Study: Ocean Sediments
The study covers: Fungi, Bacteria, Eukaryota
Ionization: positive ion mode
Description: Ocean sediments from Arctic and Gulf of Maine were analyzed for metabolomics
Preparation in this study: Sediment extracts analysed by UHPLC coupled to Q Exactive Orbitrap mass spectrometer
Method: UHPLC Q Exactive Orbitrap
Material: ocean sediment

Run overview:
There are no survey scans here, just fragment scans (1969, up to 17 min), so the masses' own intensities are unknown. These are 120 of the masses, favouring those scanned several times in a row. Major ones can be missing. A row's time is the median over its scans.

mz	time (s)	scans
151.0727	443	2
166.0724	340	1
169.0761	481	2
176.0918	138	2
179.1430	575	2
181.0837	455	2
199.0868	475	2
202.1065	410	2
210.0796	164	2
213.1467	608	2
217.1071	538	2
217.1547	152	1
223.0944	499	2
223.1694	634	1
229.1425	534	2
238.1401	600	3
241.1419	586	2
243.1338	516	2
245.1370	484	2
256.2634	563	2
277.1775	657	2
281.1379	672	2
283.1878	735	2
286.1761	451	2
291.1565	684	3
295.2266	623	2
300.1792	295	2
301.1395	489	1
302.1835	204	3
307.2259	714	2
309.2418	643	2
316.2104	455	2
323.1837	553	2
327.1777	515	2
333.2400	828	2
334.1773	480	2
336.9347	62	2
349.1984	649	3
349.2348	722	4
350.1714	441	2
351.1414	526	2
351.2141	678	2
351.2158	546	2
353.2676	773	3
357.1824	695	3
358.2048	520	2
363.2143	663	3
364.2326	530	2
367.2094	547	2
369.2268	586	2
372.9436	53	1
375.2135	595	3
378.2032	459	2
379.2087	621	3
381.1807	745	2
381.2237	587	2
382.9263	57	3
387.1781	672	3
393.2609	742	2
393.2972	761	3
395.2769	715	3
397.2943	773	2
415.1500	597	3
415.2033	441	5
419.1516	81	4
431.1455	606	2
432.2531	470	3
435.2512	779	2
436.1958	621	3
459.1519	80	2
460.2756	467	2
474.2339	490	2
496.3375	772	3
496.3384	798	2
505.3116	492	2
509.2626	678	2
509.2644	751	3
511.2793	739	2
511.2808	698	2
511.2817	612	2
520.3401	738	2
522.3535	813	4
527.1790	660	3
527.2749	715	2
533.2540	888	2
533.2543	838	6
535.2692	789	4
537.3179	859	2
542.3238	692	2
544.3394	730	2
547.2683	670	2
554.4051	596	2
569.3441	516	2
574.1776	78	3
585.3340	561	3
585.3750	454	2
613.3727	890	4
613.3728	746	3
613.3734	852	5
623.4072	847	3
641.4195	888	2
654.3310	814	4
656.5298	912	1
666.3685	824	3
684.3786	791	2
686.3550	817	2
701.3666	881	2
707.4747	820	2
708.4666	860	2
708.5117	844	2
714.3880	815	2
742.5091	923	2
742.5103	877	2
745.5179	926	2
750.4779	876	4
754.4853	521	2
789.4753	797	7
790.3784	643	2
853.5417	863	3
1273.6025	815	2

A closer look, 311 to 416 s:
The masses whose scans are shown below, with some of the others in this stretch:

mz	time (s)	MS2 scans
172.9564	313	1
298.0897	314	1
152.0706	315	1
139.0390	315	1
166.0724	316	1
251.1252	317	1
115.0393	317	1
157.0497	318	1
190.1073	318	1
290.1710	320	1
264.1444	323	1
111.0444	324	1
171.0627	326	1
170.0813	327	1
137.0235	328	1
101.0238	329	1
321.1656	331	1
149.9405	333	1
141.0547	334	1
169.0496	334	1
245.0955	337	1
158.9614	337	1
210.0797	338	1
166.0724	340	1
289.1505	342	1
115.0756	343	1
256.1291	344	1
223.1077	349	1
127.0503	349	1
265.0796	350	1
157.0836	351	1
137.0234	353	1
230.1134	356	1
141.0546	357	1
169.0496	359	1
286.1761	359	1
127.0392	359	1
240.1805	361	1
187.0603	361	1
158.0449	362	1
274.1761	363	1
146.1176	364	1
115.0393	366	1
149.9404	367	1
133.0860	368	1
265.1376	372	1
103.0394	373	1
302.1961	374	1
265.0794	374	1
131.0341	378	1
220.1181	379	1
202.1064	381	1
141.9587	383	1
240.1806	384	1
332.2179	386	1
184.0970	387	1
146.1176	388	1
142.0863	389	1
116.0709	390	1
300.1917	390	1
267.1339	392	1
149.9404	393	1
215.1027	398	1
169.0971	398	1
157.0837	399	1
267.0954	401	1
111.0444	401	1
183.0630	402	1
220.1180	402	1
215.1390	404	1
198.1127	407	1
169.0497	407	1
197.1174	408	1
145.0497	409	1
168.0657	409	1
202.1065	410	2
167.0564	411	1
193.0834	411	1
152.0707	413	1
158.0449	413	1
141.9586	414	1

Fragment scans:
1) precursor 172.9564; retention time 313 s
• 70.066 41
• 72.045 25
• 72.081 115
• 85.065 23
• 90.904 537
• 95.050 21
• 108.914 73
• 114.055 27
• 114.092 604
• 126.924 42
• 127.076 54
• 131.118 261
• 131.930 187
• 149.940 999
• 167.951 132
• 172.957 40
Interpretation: Reads as iron adduct ion (FeC4H6N2Cl+). Estimated probability 0.80.

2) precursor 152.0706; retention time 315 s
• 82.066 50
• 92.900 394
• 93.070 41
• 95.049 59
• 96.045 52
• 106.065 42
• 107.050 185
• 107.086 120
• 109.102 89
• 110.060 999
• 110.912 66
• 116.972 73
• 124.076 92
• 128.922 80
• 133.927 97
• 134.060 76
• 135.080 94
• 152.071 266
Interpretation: Losses from the precursor: C2H2O to 110.060, CH3NO to 107.050. Composition C8H10NO2+; not identified further. This scan alone may not settle the call. Estimated probability 0.98.
Structure candidates for C8H9NO2 [M+H]+, most likely first: Acetaminophen, CC(=O)Nc1ccc(O)cc1 (8%); 1,2,3,6-Tetrahydrophthalimide, O=C1NC(=O)C2CC=CCC12 (3%); something else (89%)

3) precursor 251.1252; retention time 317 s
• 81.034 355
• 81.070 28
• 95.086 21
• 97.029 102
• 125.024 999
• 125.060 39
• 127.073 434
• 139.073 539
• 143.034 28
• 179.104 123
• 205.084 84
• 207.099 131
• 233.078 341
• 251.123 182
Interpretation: Assigned ions: 139.073 C6H12NaO2+, 127.073 C5H12NaO2+, 125.024 C6H5O3+. Ion formula probably C12H20NaO4+. Estimated probability 0.63.

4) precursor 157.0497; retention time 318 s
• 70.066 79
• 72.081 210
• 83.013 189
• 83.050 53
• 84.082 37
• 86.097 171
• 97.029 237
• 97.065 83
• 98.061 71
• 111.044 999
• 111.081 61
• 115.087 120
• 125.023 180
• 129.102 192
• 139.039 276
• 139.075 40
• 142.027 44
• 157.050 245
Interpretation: Losses from the precursor: H2O to 139.039, CH4O to 125.023, CH2O2 to 111.044, C2H4O2 to 97.029. By mass alone: 139.039 C7H7O3+, 125.023 C6H5O3+, 111.044 C6H7O2+, 97.029 C5H5O2+, 83.013 C4H3O2+.

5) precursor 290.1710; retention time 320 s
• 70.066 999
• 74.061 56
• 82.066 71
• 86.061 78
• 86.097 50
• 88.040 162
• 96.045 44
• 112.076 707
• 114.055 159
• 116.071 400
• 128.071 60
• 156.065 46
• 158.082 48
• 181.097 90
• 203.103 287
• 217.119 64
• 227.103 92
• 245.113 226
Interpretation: Losses from the precursor: C2H7N to 245.113. Assigned product ions: 245.113 C10H17N2O5+, 203.103 C8H15N2O4+, 116.071 C5H10NO2+, 112.076 C6H10NO+, 88.040 C3H6NO2+, 70.066 C4H8N+. Ion formula probably C12H24N3O5+. Estimated probability 0.71.

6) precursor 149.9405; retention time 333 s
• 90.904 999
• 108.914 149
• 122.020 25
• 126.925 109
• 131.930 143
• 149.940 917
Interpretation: Reads as inorganic or metal-containing ion. Estimated probability 0.80.

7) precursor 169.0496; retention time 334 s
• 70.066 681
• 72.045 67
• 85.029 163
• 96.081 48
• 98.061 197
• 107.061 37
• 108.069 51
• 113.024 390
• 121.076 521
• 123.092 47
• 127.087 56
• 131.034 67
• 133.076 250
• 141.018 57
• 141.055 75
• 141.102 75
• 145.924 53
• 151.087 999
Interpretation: By mass alone: 141.055 C7H9O3+, 141.018 C6H5O4+, 113.024 C5H5O3+, 85.029 C4H5O2+.

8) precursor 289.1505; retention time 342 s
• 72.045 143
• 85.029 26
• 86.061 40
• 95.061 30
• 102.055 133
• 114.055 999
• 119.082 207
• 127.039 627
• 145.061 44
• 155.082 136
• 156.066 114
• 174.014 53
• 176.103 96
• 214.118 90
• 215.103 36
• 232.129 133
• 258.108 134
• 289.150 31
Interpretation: Losses from the precursor: CH5N to 258.108. Assigned product ions: 127.039 C6H7O3+, 119.082 C4H11N2O2+, 114.055 C5H8NO2+, 72.045 C3H6NO+. C11H21N4O5+; most likely C11H20N4O5 as [M+H]+. No structure assigned. Estimated probability 0.71.

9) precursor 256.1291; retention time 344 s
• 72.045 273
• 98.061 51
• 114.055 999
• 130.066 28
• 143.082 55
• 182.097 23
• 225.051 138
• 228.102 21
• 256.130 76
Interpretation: Peaks explained: 114.055 C5H8NO2+, 72.045 C3H6NO+. Ion formula probably C11H18N3O4+. Estimated probability 0.58.

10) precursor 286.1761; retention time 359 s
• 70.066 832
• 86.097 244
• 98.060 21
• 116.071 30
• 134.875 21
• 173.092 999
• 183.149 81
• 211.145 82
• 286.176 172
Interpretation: Assigned product ions: 211.145 C11H19N2O2+, 173.092 C7H13N2O3+, 86.097 C5H12N+, 70.066 C4H8N+. Tentatively Ile-Pro-Gly, CCC(C)C(N)C(=O)N1CCCC1C(=O)NCC(=O)O or a related isomer (C13H23N3O4, [M+H]+). Estimated probability 0.51.

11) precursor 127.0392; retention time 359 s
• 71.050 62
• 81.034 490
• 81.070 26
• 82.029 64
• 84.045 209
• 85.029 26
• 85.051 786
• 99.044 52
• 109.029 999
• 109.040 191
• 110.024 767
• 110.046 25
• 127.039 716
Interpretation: Losses from the precursor: H2O to 109.029, CH2O2 to 81.034. Fragment formulas: 109.029 C6H5O2+, 99.044 C5H7O2+, 81.034 C5H5O+, 71.050 C4H7O+. Composition C6H7O3+; not identified further. Possibly formed in the source.

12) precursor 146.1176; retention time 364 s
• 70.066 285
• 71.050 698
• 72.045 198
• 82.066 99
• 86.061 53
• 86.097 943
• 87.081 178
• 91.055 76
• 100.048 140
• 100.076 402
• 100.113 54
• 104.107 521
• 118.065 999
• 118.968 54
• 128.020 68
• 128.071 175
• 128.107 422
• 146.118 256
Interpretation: Losses from the precursor: H2O to 128.107, C2H2O to 104.107, C2H6O to 100.076, C2H4O2 to 86.097. Assigned product ions: 128.107 C7H14NO+, 104.107 C5H14NO+, 86.097 C5H12N+, 71.050 C4H7O+. Composition C7H16NO2+; not identified further. Estimated probability 1.00.

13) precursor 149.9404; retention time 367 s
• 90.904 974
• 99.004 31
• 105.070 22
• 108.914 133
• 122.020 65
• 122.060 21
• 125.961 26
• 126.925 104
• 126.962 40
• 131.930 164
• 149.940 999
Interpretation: Reads as inorganic or metal-containing ion. Estimated probability 0.80.

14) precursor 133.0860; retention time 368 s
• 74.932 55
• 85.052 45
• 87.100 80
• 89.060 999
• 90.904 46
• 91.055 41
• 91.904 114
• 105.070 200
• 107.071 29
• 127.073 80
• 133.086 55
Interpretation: Composition C6H13O3+; not identified further. This scan alone may not settle the call. Estimated probability 0.98.
Structure candidates, most likely first: Paraldehyde, CC1OC(C)OC(C)O1 as [M+H]+ (38%); Triethylene glycol, OCCOCCOCCO as [M+H-H2O]+ (16%); 9-Crown-3, C1COCCOCCO1 as [M+H]+ (6%); something else (40%)

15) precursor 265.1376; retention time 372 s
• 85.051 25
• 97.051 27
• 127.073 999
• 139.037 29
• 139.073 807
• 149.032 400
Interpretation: Tentatively Nc1nc(N)nc(NCNc2nc(N)nc(N)n2)n1 or a related isomer (C7H12N12, [M+H]+). Estimated probability 0.51.
Structure candidates for C7H12N12 [M+H]+, most likely first: Nc1nc(N)nc(NCNc2nc(N)nc(N)n2)n1 (41%); something else (59%)

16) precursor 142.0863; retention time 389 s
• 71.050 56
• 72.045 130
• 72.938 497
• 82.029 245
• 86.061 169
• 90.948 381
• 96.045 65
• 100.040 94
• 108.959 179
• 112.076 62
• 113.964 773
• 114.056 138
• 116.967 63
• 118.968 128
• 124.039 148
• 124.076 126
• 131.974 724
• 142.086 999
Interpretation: Losses from the precursor: H2O to 124.076, C2H4 to 114.056, C3H6 to 100.040. Assigned product ions: 114.056 C5H8NO2+, 86.061 C4H8NO+, 82.029 C4H4NO+, 72.045 C3H6NO+. Ion formula probably C7H12NO2+. Much of the strong signal is not assigned to this ion.

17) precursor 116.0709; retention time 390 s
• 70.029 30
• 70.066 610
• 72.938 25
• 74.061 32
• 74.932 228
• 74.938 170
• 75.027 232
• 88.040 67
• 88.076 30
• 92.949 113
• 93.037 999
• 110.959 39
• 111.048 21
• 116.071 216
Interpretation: Losses from the precursor: CH2O2 to 70.066. Assigned ions: 88.040 C3H6NO2+, 70.066 C4H8N+. Composition C5H10NO2+; not identified further. Much of the strong signal is not assigned to this ion.

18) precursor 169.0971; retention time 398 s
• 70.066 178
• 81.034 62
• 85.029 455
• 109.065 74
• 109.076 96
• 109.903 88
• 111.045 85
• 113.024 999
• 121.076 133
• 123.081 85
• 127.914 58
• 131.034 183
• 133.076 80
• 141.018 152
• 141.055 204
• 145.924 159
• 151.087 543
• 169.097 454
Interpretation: Losses from the precursor: H2O to 151.087. Assigned product ions: 151.087 C8H11N2O+, 121.076 C7H9N2+, 111.045 C6H7O2+, 109.076 C6H9N2+, 85.029 C4H5O2+, 70.066 C4H8N+. C8H13N2O2+; most likely C8H12N2O2 as [M+H]+. No structure assigned.

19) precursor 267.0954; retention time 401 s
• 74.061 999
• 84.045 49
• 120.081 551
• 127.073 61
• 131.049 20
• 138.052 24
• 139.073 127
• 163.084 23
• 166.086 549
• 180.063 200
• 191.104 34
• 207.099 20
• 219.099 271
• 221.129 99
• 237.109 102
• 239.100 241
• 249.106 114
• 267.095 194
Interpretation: C10H16N2NaO5+; most likely C10H16N2O5 as [M+Na]+. No structure assigned. Estimated probability 0.91. Likely class: Carboxylic acids and derivatives. Another ion of the same compound would help confirm this.

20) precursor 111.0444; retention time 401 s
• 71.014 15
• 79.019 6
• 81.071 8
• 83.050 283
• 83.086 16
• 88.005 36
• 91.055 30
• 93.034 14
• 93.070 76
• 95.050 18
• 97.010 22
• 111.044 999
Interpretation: Losses from the precursor: CO to 83.050. Fragment formulas: 93.034 C6H5O+, 83.050 C5H7O+, 71.014 C3H3O2+. C6H7O2+; most likely C6H6O2 as [M+H]+. No structure assigned. Estimated probability 0.86.
Structure candidates for C6H6O2 [M+H]+, most likely first: Resorcinol, Oc1cccc(O)c1 (17%); Catechol, Oc1ccccc1O (8%); Hydroquinone, Oc1ccc(O)cc1 (7%); something else (68%)

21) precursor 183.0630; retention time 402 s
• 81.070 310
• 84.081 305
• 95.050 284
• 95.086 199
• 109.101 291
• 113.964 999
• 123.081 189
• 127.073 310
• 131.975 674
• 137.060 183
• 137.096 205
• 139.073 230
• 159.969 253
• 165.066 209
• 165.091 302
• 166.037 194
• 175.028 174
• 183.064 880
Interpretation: Losses from the precursor: NH3 to 166.037, CO2 to 139.073. By mass alone: 81.070 C6H9+.

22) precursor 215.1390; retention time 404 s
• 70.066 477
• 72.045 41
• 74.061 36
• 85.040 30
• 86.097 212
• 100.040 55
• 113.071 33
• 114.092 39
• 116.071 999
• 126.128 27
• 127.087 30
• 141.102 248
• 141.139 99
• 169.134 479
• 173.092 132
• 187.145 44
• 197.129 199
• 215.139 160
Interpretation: Losses from the precursor: H2O to 197.129, C3H6 to 173.092, CH2O2 to 169.134, C5H7NO3 to 86.097. Assigned product ions: 169.134 C9H17N2O+, 141.102 C7H13N2O+, 116.071 C5H10NO2+, 70.066 C4H8N+. C10H19N2O3+; most likely C10H18N2O3 as [M+H]+. No structure assigned. Estimated probability 0.85.

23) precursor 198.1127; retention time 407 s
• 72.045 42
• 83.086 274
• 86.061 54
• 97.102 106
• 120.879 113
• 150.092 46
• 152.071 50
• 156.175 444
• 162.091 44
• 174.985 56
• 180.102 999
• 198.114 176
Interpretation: Losses from the precursor: H2O to 180.102. C10H16NO3+; most likely C10H15NO3 as [M+H]+. No structure assigned. Estimated probability 0.86.

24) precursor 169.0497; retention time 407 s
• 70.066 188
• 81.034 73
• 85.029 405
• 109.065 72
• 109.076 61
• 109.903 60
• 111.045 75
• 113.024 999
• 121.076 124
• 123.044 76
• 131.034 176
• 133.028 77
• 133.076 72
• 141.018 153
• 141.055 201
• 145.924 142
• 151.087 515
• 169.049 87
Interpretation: Losses from the precursor: CO to 141.055, C2H4 to 141.018. By mass alone: 141.055 C7H9O3+, 123.044 C7H7O2+, 113.024 C5H5O3+, 111.045 C6H7O2+, 85.029 C4H5O2+.

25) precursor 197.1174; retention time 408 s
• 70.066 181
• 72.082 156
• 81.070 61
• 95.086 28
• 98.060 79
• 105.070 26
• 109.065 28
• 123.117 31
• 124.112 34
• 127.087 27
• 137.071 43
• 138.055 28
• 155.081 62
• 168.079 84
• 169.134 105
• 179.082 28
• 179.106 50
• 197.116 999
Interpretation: Losses from the precursor: H2O to 179.106, C2H2O3 to 123.117. By mass alone: 155.081 C7H11N2O2+, 137.071 C7H9N2O+, 124.112 C8H14N+, 123.117 C9H15+, 81.070 C6H9+.

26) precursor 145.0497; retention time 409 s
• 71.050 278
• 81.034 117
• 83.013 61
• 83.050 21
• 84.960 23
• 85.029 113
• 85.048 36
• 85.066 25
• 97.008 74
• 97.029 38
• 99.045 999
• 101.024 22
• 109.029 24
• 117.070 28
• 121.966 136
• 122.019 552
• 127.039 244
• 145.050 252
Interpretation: Assigned ions: 99.045 C5H7O2+, 71.050 C4H7O+. Composition C6H9O4+; not identified further. Estimated probability 1.00.

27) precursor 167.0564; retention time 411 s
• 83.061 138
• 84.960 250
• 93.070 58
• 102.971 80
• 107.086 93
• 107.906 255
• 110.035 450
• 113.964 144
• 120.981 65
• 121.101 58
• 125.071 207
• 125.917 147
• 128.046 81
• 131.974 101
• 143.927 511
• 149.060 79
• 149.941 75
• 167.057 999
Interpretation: Peaks explained: 128.046 C4H6N3O2+, 110.035 C4H4N3O+, 83.061 C4H7N2+. C6H7N4O2+; most likely C6H6N4O2 as [M+H]+. No structure assigned.

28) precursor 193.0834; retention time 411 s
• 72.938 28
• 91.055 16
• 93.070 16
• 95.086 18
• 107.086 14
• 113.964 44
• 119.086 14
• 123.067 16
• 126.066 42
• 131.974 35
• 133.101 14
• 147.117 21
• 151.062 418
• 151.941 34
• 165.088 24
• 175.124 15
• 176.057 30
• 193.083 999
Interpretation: Assigned product ions: 176.057 C7H6N5O+, 165.088 C6H9N6+, 151.062 C6H7N4O+, 126.066 C5H8N3O+. Ion formula probably C7H9N6O+. Estimated probability 0.51.

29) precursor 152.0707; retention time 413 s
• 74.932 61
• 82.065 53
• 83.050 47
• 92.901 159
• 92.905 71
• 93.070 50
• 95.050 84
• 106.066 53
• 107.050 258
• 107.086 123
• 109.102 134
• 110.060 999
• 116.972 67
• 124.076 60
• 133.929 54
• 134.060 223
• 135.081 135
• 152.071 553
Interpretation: Losses from the precursor: H2O to 134.060, C2H2O to 110.060, CH3NO to 107.050. Fragment formulas: 134.060 C8H8NO+, 124.076 C7H10NO+, 110.060 C6H8NO+, 107.050 C7H7O+, 95.050 C6H7O+, 82.065 C5H8N+. [M+H]+ of C8H9NO2, probably Acetaminophen, CC(=O)Nc1ccc(O)cc1. Estimated probability 0.70.
Structure candidates for C8H9NO2 [M+H]+, most likely first: Acetaminophen, CC(=O)Nc1ccc(O)cc1 (70%); something else (30%)

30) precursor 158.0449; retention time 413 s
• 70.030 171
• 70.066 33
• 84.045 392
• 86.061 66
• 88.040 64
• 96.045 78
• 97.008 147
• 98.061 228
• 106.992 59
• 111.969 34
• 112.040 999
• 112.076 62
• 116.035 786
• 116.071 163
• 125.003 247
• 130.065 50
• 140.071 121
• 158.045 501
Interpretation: Fragments: 116.035 C4H6NO3+, 112.040 C5H6NO2+, 84.045 C4H6NO+. Composition C6H8NO4+; not identified further. Estimated probability 0.99.
Structure candidates, most likely first: 3-hydroxy-2-(2-oxopropanoylamino)propanoic acid, CC(=O)C(=O)NC(CO)C(=O)O as [M+H-H2O]+ (8%); 2-(ethynylamino)butanedioic acid, C#CNC(CC(=O)O)C(=O)O as [M+H]+ (8%); Clavam-2-carboxylate, O=C(O)C1CN2C(=O)CC2O1 as [M+H]+ (4%); something else (80%)

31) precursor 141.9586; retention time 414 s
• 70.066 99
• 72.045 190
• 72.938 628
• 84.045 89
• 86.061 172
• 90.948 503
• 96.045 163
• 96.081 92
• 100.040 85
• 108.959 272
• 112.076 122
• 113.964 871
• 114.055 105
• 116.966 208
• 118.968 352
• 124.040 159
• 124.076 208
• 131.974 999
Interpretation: Reads as inorganic or metal-containing ion. Estimated probability 0.80.

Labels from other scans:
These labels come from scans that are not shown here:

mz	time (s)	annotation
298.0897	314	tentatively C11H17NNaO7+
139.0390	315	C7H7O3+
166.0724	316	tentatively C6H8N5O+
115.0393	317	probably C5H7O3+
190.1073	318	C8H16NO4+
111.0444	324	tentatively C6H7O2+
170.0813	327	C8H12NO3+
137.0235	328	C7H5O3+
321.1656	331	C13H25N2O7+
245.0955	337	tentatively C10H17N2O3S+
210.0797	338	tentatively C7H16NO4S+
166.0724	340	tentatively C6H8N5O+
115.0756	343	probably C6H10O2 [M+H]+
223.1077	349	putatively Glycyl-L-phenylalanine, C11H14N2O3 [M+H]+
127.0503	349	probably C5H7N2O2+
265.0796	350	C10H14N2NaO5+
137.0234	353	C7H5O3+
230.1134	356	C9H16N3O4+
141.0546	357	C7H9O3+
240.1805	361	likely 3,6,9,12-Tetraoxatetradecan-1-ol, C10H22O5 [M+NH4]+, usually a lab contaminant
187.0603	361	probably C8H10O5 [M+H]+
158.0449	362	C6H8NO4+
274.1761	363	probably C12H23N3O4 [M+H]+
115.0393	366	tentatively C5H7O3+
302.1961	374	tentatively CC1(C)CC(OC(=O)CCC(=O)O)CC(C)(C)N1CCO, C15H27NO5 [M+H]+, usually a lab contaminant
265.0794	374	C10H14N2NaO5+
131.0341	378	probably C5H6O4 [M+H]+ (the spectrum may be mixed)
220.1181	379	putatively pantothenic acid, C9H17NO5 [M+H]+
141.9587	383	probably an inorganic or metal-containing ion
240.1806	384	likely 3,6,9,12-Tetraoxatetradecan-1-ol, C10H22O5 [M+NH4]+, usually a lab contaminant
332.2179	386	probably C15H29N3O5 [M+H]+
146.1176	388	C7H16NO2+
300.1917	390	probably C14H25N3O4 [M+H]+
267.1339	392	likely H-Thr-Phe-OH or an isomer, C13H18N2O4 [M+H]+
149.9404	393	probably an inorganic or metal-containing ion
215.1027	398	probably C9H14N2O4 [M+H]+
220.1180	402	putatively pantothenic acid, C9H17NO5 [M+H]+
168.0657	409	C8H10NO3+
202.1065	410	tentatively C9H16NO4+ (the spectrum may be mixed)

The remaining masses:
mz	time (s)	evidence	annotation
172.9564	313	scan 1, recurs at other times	probably an iron adduct ion (perhaps background, or a peak's tail)
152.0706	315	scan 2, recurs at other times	probably C8H10NO2+ (perhaps background, or a peak's tail)
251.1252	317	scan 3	tentatively C12H20NaO4+
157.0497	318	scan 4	not assigned
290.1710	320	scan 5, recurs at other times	tentatively C12H24N3O5+ (perhaps background, or a peak's tail)
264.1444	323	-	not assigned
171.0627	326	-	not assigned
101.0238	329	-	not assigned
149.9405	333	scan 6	probably an inorganic or metal-containing ion
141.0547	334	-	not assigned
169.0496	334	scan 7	not assigned
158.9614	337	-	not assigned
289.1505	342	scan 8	probably C11H20N4O5 [M+H]+
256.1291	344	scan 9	tentatively C11H18N3O4+
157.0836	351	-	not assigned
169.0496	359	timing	probably [M+H-H2O]+ of the molecule that gives 187.0603 (C8H10O5)
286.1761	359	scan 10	tentatively Ile-Pro-Gly or an isomer, C13H23N3O4 [M+H]+
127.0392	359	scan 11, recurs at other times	probably C6H7O3+ (perhaps background, or a peak's tail)
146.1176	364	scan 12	C7H16NO2+
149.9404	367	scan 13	probably an inorganic or metal-containing ion
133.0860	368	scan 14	probably C6H13O3+
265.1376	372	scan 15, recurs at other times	tentatively Nc1nc(N)nc(NCNc2nc(N)nc(N)n2)n1 or an isomer, C7H12N12 [M+H]+, usually a lab contaminant (perhaps background, or a peak's tail)
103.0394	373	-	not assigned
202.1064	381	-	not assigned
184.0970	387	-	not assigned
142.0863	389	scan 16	tentatively C7H12NO2+ (the spectrum may be mixed)
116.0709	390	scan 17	probably C5H10NO2+ (the spectrum may be mixed)
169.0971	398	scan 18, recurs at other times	probably C8H12N2O2 [M+H]+ (perhaps background, or a peak's tail)
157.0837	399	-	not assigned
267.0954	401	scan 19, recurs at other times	probably C10H16N2O5 [M+Na]+ (perhaps background, or a peak's tail)
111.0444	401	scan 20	probably C6H6O2 [M+H]+
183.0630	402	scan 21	not assigned
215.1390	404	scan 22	probably C10H18N2O3 [M+H]+
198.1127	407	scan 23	probably C10H15NO3 [M+H]+
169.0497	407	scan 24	not assigned
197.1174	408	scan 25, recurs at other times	not assigned (perhaps background, or a peak's tail)
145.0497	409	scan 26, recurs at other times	C6H9O4+ (perhaps background, or a peak's tail)
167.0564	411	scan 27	probably C6H6N4O2 [M+H]+
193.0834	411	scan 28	tentatively C7H9N6O+
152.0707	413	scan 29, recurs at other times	likely Acetaminophen, C8H9NO2 [M+H]+ (perhaps background, or a peak's tail)
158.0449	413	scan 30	C6H8NO4+
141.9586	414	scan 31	probably an inorganic or metal-containing ion

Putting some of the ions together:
- At 361 s, 2 masses probably come from one molecule, C8H10O5: 187.0603 [M+H]+ and 169.0496 [M+H-H2O]+.